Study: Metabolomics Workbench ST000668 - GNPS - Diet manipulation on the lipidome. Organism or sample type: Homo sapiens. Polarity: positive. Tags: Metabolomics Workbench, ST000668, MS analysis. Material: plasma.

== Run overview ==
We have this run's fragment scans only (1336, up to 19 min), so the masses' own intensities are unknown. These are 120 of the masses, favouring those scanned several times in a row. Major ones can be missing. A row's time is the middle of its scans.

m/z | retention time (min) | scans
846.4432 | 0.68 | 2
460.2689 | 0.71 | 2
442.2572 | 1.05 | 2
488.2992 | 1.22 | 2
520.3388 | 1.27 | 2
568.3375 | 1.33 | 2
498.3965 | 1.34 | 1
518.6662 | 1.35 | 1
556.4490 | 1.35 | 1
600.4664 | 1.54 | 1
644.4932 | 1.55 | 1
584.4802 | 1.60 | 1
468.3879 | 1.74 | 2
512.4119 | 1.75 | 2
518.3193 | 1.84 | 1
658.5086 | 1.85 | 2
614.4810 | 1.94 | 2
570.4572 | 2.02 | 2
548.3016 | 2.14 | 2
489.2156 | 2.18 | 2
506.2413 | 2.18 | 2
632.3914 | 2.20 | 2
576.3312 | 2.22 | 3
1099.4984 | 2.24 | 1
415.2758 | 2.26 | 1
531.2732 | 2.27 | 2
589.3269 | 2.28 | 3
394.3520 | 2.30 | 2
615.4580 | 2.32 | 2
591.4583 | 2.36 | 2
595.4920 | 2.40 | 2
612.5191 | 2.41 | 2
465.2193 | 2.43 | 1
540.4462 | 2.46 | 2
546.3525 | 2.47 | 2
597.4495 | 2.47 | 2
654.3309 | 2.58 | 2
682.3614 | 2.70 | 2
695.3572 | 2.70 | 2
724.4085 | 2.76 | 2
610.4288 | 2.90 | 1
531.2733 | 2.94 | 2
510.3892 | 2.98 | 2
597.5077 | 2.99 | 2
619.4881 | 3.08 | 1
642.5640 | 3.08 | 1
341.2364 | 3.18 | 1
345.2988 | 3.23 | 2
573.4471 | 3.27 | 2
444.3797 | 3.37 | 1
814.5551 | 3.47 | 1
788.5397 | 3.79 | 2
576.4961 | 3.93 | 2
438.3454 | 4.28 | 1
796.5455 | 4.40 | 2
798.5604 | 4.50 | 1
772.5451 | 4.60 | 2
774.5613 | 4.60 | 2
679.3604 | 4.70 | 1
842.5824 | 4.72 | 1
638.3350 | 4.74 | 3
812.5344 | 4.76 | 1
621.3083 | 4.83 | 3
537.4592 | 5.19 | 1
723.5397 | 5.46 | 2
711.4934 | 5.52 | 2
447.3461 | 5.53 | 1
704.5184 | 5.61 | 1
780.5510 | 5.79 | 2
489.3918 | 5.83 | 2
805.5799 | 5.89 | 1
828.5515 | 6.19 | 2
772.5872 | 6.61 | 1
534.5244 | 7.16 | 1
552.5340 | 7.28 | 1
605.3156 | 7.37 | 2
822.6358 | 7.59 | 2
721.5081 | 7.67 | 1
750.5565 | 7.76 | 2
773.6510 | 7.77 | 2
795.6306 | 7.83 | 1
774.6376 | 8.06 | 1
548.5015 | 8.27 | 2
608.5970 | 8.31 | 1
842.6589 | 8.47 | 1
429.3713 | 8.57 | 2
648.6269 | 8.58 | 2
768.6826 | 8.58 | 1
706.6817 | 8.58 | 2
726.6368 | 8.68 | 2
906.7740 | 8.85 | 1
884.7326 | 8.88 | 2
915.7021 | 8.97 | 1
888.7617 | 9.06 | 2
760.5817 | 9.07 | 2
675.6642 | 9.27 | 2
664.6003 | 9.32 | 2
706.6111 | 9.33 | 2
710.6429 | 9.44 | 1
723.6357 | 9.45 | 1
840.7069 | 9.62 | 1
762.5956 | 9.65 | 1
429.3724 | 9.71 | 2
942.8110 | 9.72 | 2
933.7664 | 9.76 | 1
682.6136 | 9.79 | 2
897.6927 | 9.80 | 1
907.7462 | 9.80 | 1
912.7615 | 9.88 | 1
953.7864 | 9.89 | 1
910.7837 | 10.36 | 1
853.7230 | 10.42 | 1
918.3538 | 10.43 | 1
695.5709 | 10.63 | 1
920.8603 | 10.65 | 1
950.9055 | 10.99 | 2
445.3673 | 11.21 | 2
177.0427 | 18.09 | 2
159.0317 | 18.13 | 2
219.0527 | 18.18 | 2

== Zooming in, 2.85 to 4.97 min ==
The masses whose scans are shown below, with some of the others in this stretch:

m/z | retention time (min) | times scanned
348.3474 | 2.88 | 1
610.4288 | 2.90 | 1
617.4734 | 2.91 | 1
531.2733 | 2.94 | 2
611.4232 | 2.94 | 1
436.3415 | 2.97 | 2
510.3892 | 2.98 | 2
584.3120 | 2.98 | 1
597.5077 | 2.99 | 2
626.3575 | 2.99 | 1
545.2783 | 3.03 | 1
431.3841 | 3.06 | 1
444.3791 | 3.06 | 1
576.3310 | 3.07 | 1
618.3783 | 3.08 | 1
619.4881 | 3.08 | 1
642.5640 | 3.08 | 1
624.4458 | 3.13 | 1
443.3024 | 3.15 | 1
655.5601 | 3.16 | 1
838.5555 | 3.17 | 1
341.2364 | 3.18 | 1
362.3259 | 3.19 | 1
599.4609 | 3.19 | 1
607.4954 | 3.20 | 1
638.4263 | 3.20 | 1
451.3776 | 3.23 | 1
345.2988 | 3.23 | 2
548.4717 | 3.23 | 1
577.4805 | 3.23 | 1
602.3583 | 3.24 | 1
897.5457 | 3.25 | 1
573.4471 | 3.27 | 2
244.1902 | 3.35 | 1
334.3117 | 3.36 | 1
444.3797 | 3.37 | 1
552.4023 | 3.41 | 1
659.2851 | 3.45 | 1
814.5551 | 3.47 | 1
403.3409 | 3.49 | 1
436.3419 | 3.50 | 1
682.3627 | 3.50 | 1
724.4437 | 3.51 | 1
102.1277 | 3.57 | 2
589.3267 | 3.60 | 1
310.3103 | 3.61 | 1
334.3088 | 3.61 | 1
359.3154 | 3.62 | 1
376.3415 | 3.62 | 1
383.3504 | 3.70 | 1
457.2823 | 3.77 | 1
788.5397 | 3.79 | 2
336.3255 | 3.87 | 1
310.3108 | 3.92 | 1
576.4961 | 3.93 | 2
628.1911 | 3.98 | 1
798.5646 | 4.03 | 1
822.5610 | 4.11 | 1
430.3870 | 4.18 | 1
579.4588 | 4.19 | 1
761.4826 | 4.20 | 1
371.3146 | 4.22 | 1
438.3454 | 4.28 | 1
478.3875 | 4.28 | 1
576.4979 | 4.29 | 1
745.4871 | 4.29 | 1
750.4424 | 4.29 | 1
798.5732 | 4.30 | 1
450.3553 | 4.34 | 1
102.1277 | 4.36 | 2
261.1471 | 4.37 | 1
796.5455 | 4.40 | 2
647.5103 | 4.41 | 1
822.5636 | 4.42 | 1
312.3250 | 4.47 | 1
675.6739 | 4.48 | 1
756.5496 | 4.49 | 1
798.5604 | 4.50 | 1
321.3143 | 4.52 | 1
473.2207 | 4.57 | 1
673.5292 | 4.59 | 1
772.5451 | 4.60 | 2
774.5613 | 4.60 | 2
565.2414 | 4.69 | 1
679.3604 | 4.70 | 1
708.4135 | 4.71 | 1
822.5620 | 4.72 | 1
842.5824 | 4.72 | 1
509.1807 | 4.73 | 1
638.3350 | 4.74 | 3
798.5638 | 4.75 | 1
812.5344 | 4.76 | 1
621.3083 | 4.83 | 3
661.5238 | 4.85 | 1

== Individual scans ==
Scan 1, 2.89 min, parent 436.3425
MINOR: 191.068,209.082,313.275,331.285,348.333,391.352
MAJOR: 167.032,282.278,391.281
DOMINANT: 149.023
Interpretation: Best ion formula, uncertain: C26H46NO4+. Confidence 0.80. Class: Benzene and substituted derivatives.
Assigned peaks: 149.023 C8H5O3+; 209.082 C11H13O4+; 282.278 C18H36NO+; 331.285 C19H39O4+; 391.281 C24H39O4+ (loss of C2H7N)

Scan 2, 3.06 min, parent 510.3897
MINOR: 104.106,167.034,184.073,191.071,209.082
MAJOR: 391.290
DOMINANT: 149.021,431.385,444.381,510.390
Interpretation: Best ion formula, uncertain: C26H57NO6P+. This scan alone may not settle the call.

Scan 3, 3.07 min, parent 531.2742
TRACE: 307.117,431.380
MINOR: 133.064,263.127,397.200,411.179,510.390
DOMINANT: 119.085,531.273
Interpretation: Best ion formula, uncertain: C33H39O6+. This ion alone may not settle the call. Confidence 0.56.
Assigned peaks: 119.085 C9H11+; 133.064 C9H9O+; 263.127 C15H19O4+; 307.117 C16H19O6+; 397.200 C24H29O5+; 411.179 C24H27O6+; 531.273 C33H39O6+ (precursor)

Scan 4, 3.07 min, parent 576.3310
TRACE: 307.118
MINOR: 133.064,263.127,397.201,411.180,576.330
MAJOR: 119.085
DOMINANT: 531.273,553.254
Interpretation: Precursor loses C2H7N to 531.273. Small ions: 119.085 C9H11+.

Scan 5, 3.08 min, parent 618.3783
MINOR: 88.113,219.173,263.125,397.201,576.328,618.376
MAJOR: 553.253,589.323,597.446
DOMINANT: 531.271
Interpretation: Precursor loses C3H6 to 576.328. Small ions: 88.113 C5H14N+.

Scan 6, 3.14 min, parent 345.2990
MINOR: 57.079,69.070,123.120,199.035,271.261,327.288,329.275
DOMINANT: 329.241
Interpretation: The ion is C20H41O4+. Much of the strong signal is not assigned to this ion.

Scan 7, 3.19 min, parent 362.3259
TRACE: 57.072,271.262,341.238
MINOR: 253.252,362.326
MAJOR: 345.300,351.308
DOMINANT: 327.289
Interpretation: Probably MG 17:0, C20H40O4, as [M+NH4]+. Confidence 0.81.
Assigned peaks: 253.252 C17H33O+; 271.262 C17H35O2+ (loss of C3H9NO2); 327.289 C20H39O3+ (loss of H2O + NH3); 345.300 C20H41O4+ (loss of NH3); 362.326 C20H44NO4+ (precursor)

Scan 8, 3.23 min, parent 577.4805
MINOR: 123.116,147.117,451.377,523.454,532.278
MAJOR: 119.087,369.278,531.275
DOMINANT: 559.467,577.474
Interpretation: Precursor loses H2O to 559.467. Small ions: 147.117 C11H15+.

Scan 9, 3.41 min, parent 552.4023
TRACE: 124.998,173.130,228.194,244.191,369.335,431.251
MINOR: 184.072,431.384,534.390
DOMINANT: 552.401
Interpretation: Level 3: LPC 20:0 | C28H58NO7P | [M+H]+.
Assigned peaks: 184.072 C5H15NO4P+; 228.194 C13H26NO2+; 244.191 C13H26NO3+; 369.335 C23H45O3+; 534.390 C28H57NO6P+ (loss of H2O); 552.401 C28H59NO7P+ (precursor)

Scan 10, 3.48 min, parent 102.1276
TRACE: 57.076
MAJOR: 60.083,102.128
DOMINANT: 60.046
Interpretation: Best ion formula, uncertain: C6H16N+. Much of the strong signal is not assigned to this ion.

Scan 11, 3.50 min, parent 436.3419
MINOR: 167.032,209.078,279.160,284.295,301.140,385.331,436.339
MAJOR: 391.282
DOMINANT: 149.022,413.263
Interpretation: The ion is C26H46NO4+. This scan alone may not settle the call.

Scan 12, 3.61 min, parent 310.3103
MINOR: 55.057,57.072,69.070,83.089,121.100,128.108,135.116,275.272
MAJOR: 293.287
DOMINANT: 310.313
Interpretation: Precursor loses H2O + NH3 to 275.272. Small ions: 128.108 C7H14NO+, 69.070 C5H9+.

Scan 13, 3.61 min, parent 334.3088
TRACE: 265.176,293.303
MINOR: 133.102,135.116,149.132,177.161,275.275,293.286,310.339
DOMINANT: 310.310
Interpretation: Small ions: 149.132 C11H17+, 135.116 C10H15+, 133.102 C10H13+. Tentative formulas, best first: C22H40NO+, score 0.43.

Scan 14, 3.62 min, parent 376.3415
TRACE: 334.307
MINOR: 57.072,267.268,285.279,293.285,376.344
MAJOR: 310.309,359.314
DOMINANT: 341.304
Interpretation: The ion is C21H46NO4+. Confidence 1.00. Class: Glycerolipids.
Assigned peaks: 267.268 C18H35O+; 285.279 C18H37O2+ (loss of C3H9NO2); 293.285 C20H37O+; 310.309 C20H40NO+; 341.304 C21H41O3+ (loss of H2O + NH3); 359.314 C21H43O4+ (loss of NH3); 376.344 C21H46NO4+ (precursor)

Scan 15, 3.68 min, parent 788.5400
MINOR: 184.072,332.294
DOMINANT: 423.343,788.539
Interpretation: Best ion formula, uncertain: C42H79NO10P+.

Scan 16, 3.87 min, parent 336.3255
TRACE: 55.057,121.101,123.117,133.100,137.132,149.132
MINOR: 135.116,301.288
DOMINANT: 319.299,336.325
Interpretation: Best ion formula, uncertain: C22H42NO+. Confidence 0.86.
Assigned peaks: 121.101 C9H13+; 123.117 C9H15+; 133.100 C10H13+; 135.116 C10H15+; 137.132 C10H17+; 149.132 C11H17+; 301.288 C22H37+ (loss of H2O + NH3); 319.299 C22H39O+ (loss of NH3); 336.325 C22H42NO+ (precursor)

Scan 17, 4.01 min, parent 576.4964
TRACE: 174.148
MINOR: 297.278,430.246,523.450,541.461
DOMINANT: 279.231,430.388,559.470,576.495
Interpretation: The ion is C36H66NO4+. Confidence 0.95.
Assigned peaks: 174.148 C9H20NO2+; 279.231 C18H31O2+; 297.278 C19H37O2+; 430.388 C25H52NO4+; 523.450 C36H59O2+ (loss of 2 H2O + NH3); 541.461 C36H61O3+ (loss of H2O + NH3); 559.470 C36H63O4+ (loss of NH3); 576.495 C36H66NO4+ (precursor)

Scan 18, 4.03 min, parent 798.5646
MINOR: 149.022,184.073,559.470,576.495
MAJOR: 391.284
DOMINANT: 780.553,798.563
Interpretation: Likely formula C44H80NO9P ([M+H]+, ion C44H81NO9P+). Confidence 0.91. Class: Glycerophospholipids.
Assigned peaks: 149.022 C8H5O3+; 184.073 C5H15NO4P+; 391.284 C24H39O4+; 559.470 C36H63O4+; 780.553 C44H79NO8P+ (loss of H2O); 798.563 C44H81NO9P+ (precursor)

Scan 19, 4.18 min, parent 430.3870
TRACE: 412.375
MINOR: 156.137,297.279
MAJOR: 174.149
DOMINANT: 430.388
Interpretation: Likely formula C25H51NO4 ([M+H]+, ion C25H52NO4+). Confidence 0.98. Class: Fatty Acyls.
Structure candidates for C25H51NO4 [M+H]+, most likely first: CCCCCCCCCCCCCCCC(=O)OC(C)CN(CC(C)O)CC(C)O (in silico) 17%; none of these 83%
Assigned peaks: 156.137 C9H18NO+; 174.149 C9H20NO2+; 297.279 C19H37O2+; 430.388 C25H52NO4+ (precursor)

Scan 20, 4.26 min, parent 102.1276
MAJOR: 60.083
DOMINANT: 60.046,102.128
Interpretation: Best ion formula, uncertain: C6H16N+. Much of the strong signal is not assigned to this ion.

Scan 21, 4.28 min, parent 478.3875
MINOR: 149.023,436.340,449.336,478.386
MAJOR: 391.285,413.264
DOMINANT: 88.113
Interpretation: Best ion formula, uncertain: C29H52NO4+. The call may need more than this one scan. Confidence 0.51.
Assigned peaks: 88.113 C5H14N+; 149.023 C8H5O3+; 391.285 C24H39O4+ (loss of C5H13N); 436.340 C26H46NO4+ (loss of C3H6); 478.386 C29H52NO4+ (precursor)

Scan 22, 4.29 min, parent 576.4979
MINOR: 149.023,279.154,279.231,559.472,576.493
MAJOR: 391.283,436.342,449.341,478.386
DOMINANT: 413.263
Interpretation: The ion is C36H66NO4+. This scan alone may not settle the call. Confidence 0.96.
Assigned peaks: 149.023 C8H5O3+; 279.231 C18H31O2+; 391.283 C24H39O4+; 436.342 C26H46NO4+; 478.386 C29H52NO4+ (loss of C7H14); 559.472 C36H63O4+ (loss of NH3); 576.493 C36H66NO4+ (precursor)

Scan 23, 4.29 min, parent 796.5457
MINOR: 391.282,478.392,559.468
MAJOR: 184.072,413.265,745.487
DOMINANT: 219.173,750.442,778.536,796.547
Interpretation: Best ion formula, uncertain: C44H79NO9P+. This scan alone may not settle the call. Confidence 0.68.
Assigned peaks: 184.072 C5H15NO4P+; 219.173 C15H23O+; 391.282 C24H39O4+; 559.468 C36H63O4+; 778.536 C44H77NO8P+ (loss of H2O); 796.547 C44H79NO9P+ (precursor)

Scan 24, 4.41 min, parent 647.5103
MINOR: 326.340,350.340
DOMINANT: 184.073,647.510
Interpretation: Lipid: SM 30:1;O2 (C35H71N2O6P, [M+H]+). Only the total of carbons and double bonds is known.
Assigned peaks: 184.073 C5H15NO4P+; 326.340 C21H44NO+; 350.340 C23H44NO+; 647.510 C35H72N2O6P+ (precursor)

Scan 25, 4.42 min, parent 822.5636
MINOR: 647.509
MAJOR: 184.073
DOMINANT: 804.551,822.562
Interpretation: Best ion formula, uncertain: C46H81NO9P+. Confidence 0.51. Class: Glycerophospholipids.
Assigned peaks: 184.073 C5H15NO4P+; 804.551 C46H79NO8P+ (loss of H2O); 822.562 C46H81NO9P+ (precursor)

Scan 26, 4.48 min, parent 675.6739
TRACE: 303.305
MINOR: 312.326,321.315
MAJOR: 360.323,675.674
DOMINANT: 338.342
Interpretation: The ion is C44H87N2O2+. Confidence 0.98.
Assigned peaks: 303.305 C22H39+; 312.326 C20H42NO+; 321.315 C22H41O+; 338.342 C22H44NO+; 360.323 C24H42NO+; 675.674 C44H87N2O2+ (precursor)

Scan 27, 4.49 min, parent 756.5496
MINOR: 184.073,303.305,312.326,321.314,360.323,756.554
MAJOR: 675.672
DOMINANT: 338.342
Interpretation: Best ion formula, uncertain: C42H79NO8P+. This scan alone may not settle the call. Confidence 0.75.
Structure candidates for C42H78NO8P [M+H]+, most likely first: CCCCCC=CCC=CCC=CCCCCCCCCC(=O)NCCOP(=O)(O)OCC(O)COC(=O)CCCCCCCCCCCCCC 6%; none of these 94%
Assigned peaks: 184.073 C5H15NO4P+; 303.305 C22H39+; 312.326 C20H42NO+; 321.314 C22H41O+; 338.342 C22H44NO+; 756.554 C42H79NO8P+ (precursor)

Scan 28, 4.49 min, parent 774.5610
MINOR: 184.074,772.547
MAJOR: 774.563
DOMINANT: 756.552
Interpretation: Tentatively the lipid PC 34:2;O (C42H80NO9P, [M+H]+). This scan alone may not settle the call. Confidence 0.68.
Assigned peaks: 184.074 C5H15NO4P+; 756.552 C42H79NO8P+ (loss of H2O); 774.563 C42H81NO9P+ (precursor)

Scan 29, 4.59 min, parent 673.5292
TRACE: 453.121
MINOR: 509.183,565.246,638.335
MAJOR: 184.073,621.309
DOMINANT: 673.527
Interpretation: Level 3: SM 32:2;O2 | C37H73N2O6P | [M+H]+. Sum composition; the individual chains are not resolved.
Assigned peaks: 184.073 C5H15NO4P+; 673.527 C37H74N2O6P+ (precursor)

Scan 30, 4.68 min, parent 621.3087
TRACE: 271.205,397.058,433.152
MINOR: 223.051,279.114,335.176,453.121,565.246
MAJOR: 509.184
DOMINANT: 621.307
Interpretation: Likely formula C33H50O7P2 ([M+H]+, ion C33H51O7P2+). Confidence 0.94. Class: Benzene and substituted derivatives.
Assigned peaks: 223.051 C11H12O3P+; 271.205 C19H27O+; 279.114 C15H20O3P+; 397.058 C17H19O7P2+; 433.152 C19H31O7P2+; 453.121 C21H27O7P2+; 509.184 C25H35O7P2+; 565.246 C29H43O7P2+ (loss of C4H8); 621.307 C33H51O7P2+ (precursor)

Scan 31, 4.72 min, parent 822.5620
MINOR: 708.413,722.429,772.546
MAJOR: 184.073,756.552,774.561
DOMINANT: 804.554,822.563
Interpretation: Probably PC 38:6;O, C46H80NO9P, as [M+H]+. Confidence 0.85.
Assigned peaks: 184.073 C5H15NO4P+; 756.552 C42H79NO8P+ (loss of C4H2O); 772.546 C42H79NO9P+ (loss of C4H2); 804.554 C46H79NO8P+ (loss of H2O); 822.563 C46H81NO9P+ (precursor)

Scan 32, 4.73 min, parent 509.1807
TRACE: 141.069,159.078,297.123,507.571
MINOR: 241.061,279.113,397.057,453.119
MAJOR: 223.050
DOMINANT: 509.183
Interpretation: Precursor loses C4H8 to 453.119. Small ions: 141.069 C11H9+.

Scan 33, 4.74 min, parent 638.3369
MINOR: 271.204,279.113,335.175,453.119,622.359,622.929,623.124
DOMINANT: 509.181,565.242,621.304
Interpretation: Best ion formula, uncertain: C33H54NO7P2+. This ion alone may not settle the call.

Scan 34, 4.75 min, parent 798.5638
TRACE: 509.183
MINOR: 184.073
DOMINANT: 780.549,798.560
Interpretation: Likely formula C44H80NO9P ([M+H]+, ion C44H81NO9P+). Confidence 0.88. Class: Glycerophospholipids.
Assigned peaks: 184.073 C5H15NO4P+; 780.549 C44H79NO8P+ (loss of H2O); 798.560 C44H81NO9P+ (precursor)

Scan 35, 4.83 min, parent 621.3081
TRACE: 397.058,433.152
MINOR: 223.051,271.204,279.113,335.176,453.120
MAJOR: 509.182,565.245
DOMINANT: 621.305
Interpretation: Likely formula C33H50O7P2 ([M+H]+, ion C33H51O7P2+). Confidence 0.94. Class: Benzene and substituted derivatives.
Assigned peaks: 223.051 C11H12O3P+; 271.204 C19H27O+; 397.058 C17H19O7P2+; 433.152 C19H31O7P2+; 453.120 C21H27O7P2+; 509.182 C25H35O7P2+; 565.245 C29H43O7P2+ (loss of C4H8); 621.305 C33H51O7P2+ (precursor)

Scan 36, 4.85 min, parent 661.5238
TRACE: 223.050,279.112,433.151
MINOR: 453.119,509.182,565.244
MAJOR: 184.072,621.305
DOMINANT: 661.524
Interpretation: Fragments are those of a sphingomyelin. Mass fits SM 31:1;O2, C36H73N2O6P, as [M+H]+.
Assigned peaks: 184.072 C5H15NO4P+; 661.524 C36H74N2O6P+ (precursor)

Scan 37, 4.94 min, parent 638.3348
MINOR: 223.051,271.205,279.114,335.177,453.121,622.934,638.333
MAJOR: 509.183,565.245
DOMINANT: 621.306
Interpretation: Best ion formula, uncertain: C33H54NO7P2+. Confidence 0.59.
Structure candidates for C33H50O7P2 [M+NH4]+, most likely first: CC(C)(C)c1ccc(OP2OCC3(CO2)COP(=O)(Oc2ccc(C(C)(C)C)cc2C(C)(C)C)OC3)c(C(C)(C)C)c1 39%; none of these 61%
Assigned peaks: 223.051 C11H12O3P+; 271.205 C19H27O+; 279.114 C15H20O3P+; 335.177 C19H28O3P+; 453.121 C21H27O7P2+; 509.183 C25H35O7P2+; 565.245 C29H43O7P2+ (loss of C4H11N); 621.306 C33H51O7P2+ (loss of NH3); 638.333 C33H54NO7P2+ (precursor)

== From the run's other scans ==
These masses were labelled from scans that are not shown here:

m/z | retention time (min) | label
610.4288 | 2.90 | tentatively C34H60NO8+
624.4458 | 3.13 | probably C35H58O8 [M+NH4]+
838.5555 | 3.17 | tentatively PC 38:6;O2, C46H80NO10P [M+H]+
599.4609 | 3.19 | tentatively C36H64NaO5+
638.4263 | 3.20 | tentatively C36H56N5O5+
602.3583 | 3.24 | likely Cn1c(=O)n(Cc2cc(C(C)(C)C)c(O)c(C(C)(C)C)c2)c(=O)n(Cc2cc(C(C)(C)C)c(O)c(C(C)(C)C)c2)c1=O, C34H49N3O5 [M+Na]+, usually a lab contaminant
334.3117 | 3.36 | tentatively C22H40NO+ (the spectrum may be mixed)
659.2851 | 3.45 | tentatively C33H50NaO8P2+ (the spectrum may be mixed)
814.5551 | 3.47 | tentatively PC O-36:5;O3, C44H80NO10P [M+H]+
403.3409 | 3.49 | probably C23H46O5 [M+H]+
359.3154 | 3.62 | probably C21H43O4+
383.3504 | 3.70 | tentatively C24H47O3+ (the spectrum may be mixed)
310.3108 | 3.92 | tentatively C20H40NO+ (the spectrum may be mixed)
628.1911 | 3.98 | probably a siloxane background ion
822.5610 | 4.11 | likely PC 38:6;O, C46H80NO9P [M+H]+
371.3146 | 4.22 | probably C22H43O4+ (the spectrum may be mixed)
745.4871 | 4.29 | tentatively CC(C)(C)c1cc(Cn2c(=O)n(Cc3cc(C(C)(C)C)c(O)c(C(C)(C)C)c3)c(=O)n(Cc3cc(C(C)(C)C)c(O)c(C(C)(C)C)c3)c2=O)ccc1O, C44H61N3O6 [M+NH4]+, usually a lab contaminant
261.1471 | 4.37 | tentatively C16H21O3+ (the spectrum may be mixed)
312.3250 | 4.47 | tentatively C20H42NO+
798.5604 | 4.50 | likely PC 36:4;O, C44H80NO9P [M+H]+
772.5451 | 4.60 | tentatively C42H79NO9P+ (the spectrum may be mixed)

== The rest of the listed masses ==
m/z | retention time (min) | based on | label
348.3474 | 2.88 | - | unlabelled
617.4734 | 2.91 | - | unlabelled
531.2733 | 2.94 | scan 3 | tentatively C33H39O6+
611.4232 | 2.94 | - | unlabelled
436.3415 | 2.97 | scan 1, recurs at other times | tentatively C26H46NO4+ (perhaps background, or a peak's tail)
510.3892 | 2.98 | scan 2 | tentatively C26H57NO6P+
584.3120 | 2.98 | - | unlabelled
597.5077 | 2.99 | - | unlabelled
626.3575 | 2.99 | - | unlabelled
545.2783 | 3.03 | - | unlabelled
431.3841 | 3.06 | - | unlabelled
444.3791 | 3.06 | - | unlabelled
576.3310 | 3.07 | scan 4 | unlabelled
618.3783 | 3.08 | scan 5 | unlabelled
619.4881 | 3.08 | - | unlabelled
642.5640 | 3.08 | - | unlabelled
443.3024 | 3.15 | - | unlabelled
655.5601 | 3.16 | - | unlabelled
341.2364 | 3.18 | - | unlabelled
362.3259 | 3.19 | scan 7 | likely MG 17:0, C20H40O4 [M+NH4]+
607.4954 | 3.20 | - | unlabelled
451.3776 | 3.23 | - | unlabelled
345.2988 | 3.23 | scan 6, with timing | probably [M+H]+ of the molecule that gives 362.3259 (likely MG 17:0)
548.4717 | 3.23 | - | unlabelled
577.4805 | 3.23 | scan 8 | unlabelled
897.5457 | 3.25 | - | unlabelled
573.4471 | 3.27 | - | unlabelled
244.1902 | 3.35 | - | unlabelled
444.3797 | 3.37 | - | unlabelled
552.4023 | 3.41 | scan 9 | LPC 20:0, C28H58NO7P [M+H]+
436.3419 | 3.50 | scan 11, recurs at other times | probably C26H46NO4+ (perhaps background, or a peak's tail)
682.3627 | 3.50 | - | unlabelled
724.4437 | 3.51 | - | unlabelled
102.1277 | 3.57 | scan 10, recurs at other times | tentatively C6H16N+ (the spectrum may be mixed) (perhaps background, or a peak's tail)
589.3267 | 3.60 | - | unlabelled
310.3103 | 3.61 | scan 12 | unlabelled
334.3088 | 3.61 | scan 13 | unlabelled
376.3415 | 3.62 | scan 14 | C21H46NO4+
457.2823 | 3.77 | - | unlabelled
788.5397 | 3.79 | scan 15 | tentatively C42H79NO10P+
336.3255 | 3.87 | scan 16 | tentatively C22H42NO+
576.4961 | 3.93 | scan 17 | C36H66NO4+
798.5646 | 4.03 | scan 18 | probably C44H80NO9P [M+H]+
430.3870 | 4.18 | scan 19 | probably C25H51NO4 [M+H]+
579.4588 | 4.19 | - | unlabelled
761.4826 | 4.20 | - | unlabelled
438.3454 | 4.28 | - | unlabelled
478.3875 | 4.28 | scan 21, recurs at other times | tentatively C29H52NO4+ (perhaps background, or a peak's tail)
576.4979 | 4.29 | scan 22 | probably C36H66NO4+
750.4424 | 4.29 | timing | probably [M+Na]+ of the molecule that gives 745.4871 (C44H61N3O6), usually a lab contaminant
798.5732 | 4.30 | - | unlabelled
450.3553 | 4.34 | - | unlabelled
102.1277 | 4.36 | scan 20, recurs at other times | tentatively C6H16N+ (the spectrum may be mixed) (perhaps background, or a peak's tail)
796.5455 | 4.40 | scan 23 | tentatively C44H79NO9P+
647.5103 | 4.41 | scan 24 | SM 30:1;O2, C35H71N2O6P [M+H]+
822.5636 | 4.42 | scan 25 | tentatively C46H81NO9P+
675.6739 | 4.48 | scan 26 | C44H87N2O2+
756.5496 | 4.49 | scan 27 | tentatively C42H79NO8P+
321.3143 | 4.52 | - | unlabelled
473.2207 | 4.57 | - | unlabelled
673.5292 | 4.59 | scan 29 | SM 32:2;O2, C37H73N2O6P [M+H]+
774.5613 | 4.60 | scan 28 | tentatively PC 34:2;O, C42H80NO9P [M+H]+
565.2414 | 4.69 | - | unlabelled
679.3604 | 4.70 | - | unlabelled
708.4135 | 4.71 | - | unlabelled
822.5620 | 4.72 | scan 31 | likely PC 38:6;O, C46H80NO9P [M+H]+
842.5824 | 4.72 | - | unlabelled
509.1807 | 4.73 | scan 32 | unlabelled
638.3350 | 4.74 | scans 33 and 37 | tentatively C33H54NO7P2+
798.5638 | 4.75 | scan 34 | probably C44H80NO9P [M+H]+
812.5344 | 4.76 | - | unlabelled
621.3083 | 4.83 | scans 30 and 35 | probably C33H50O7P2 [M+H]+
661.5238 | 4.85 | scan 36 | SM 31:1;O2, C36H73N2O6P [M+H]+

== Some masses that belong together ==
- At 3.19 min, 2 masses probably come from one molecule, likely MG 17:0 (C20H40O4): 362.3259 [M+NH4]+ and 345.2988 [M+H]+.
- At 4.29 min, 2 masses probably come from one molecule, tentatively CC(C)(C)c1cc(Cn2c(=O)n(Cc3cc(C(C)(C)C)c(O)c(C(C)(C)C)c3)c(=O)n(Cc3cc(C(C)(C)C)c(O)c(C(C)(C)C)c3)c2=O)ccc1O (C44H61N3O6), usually a lab contaminant: 745.4871 [M+NH4]+ and 750.4424 [M+Na]+.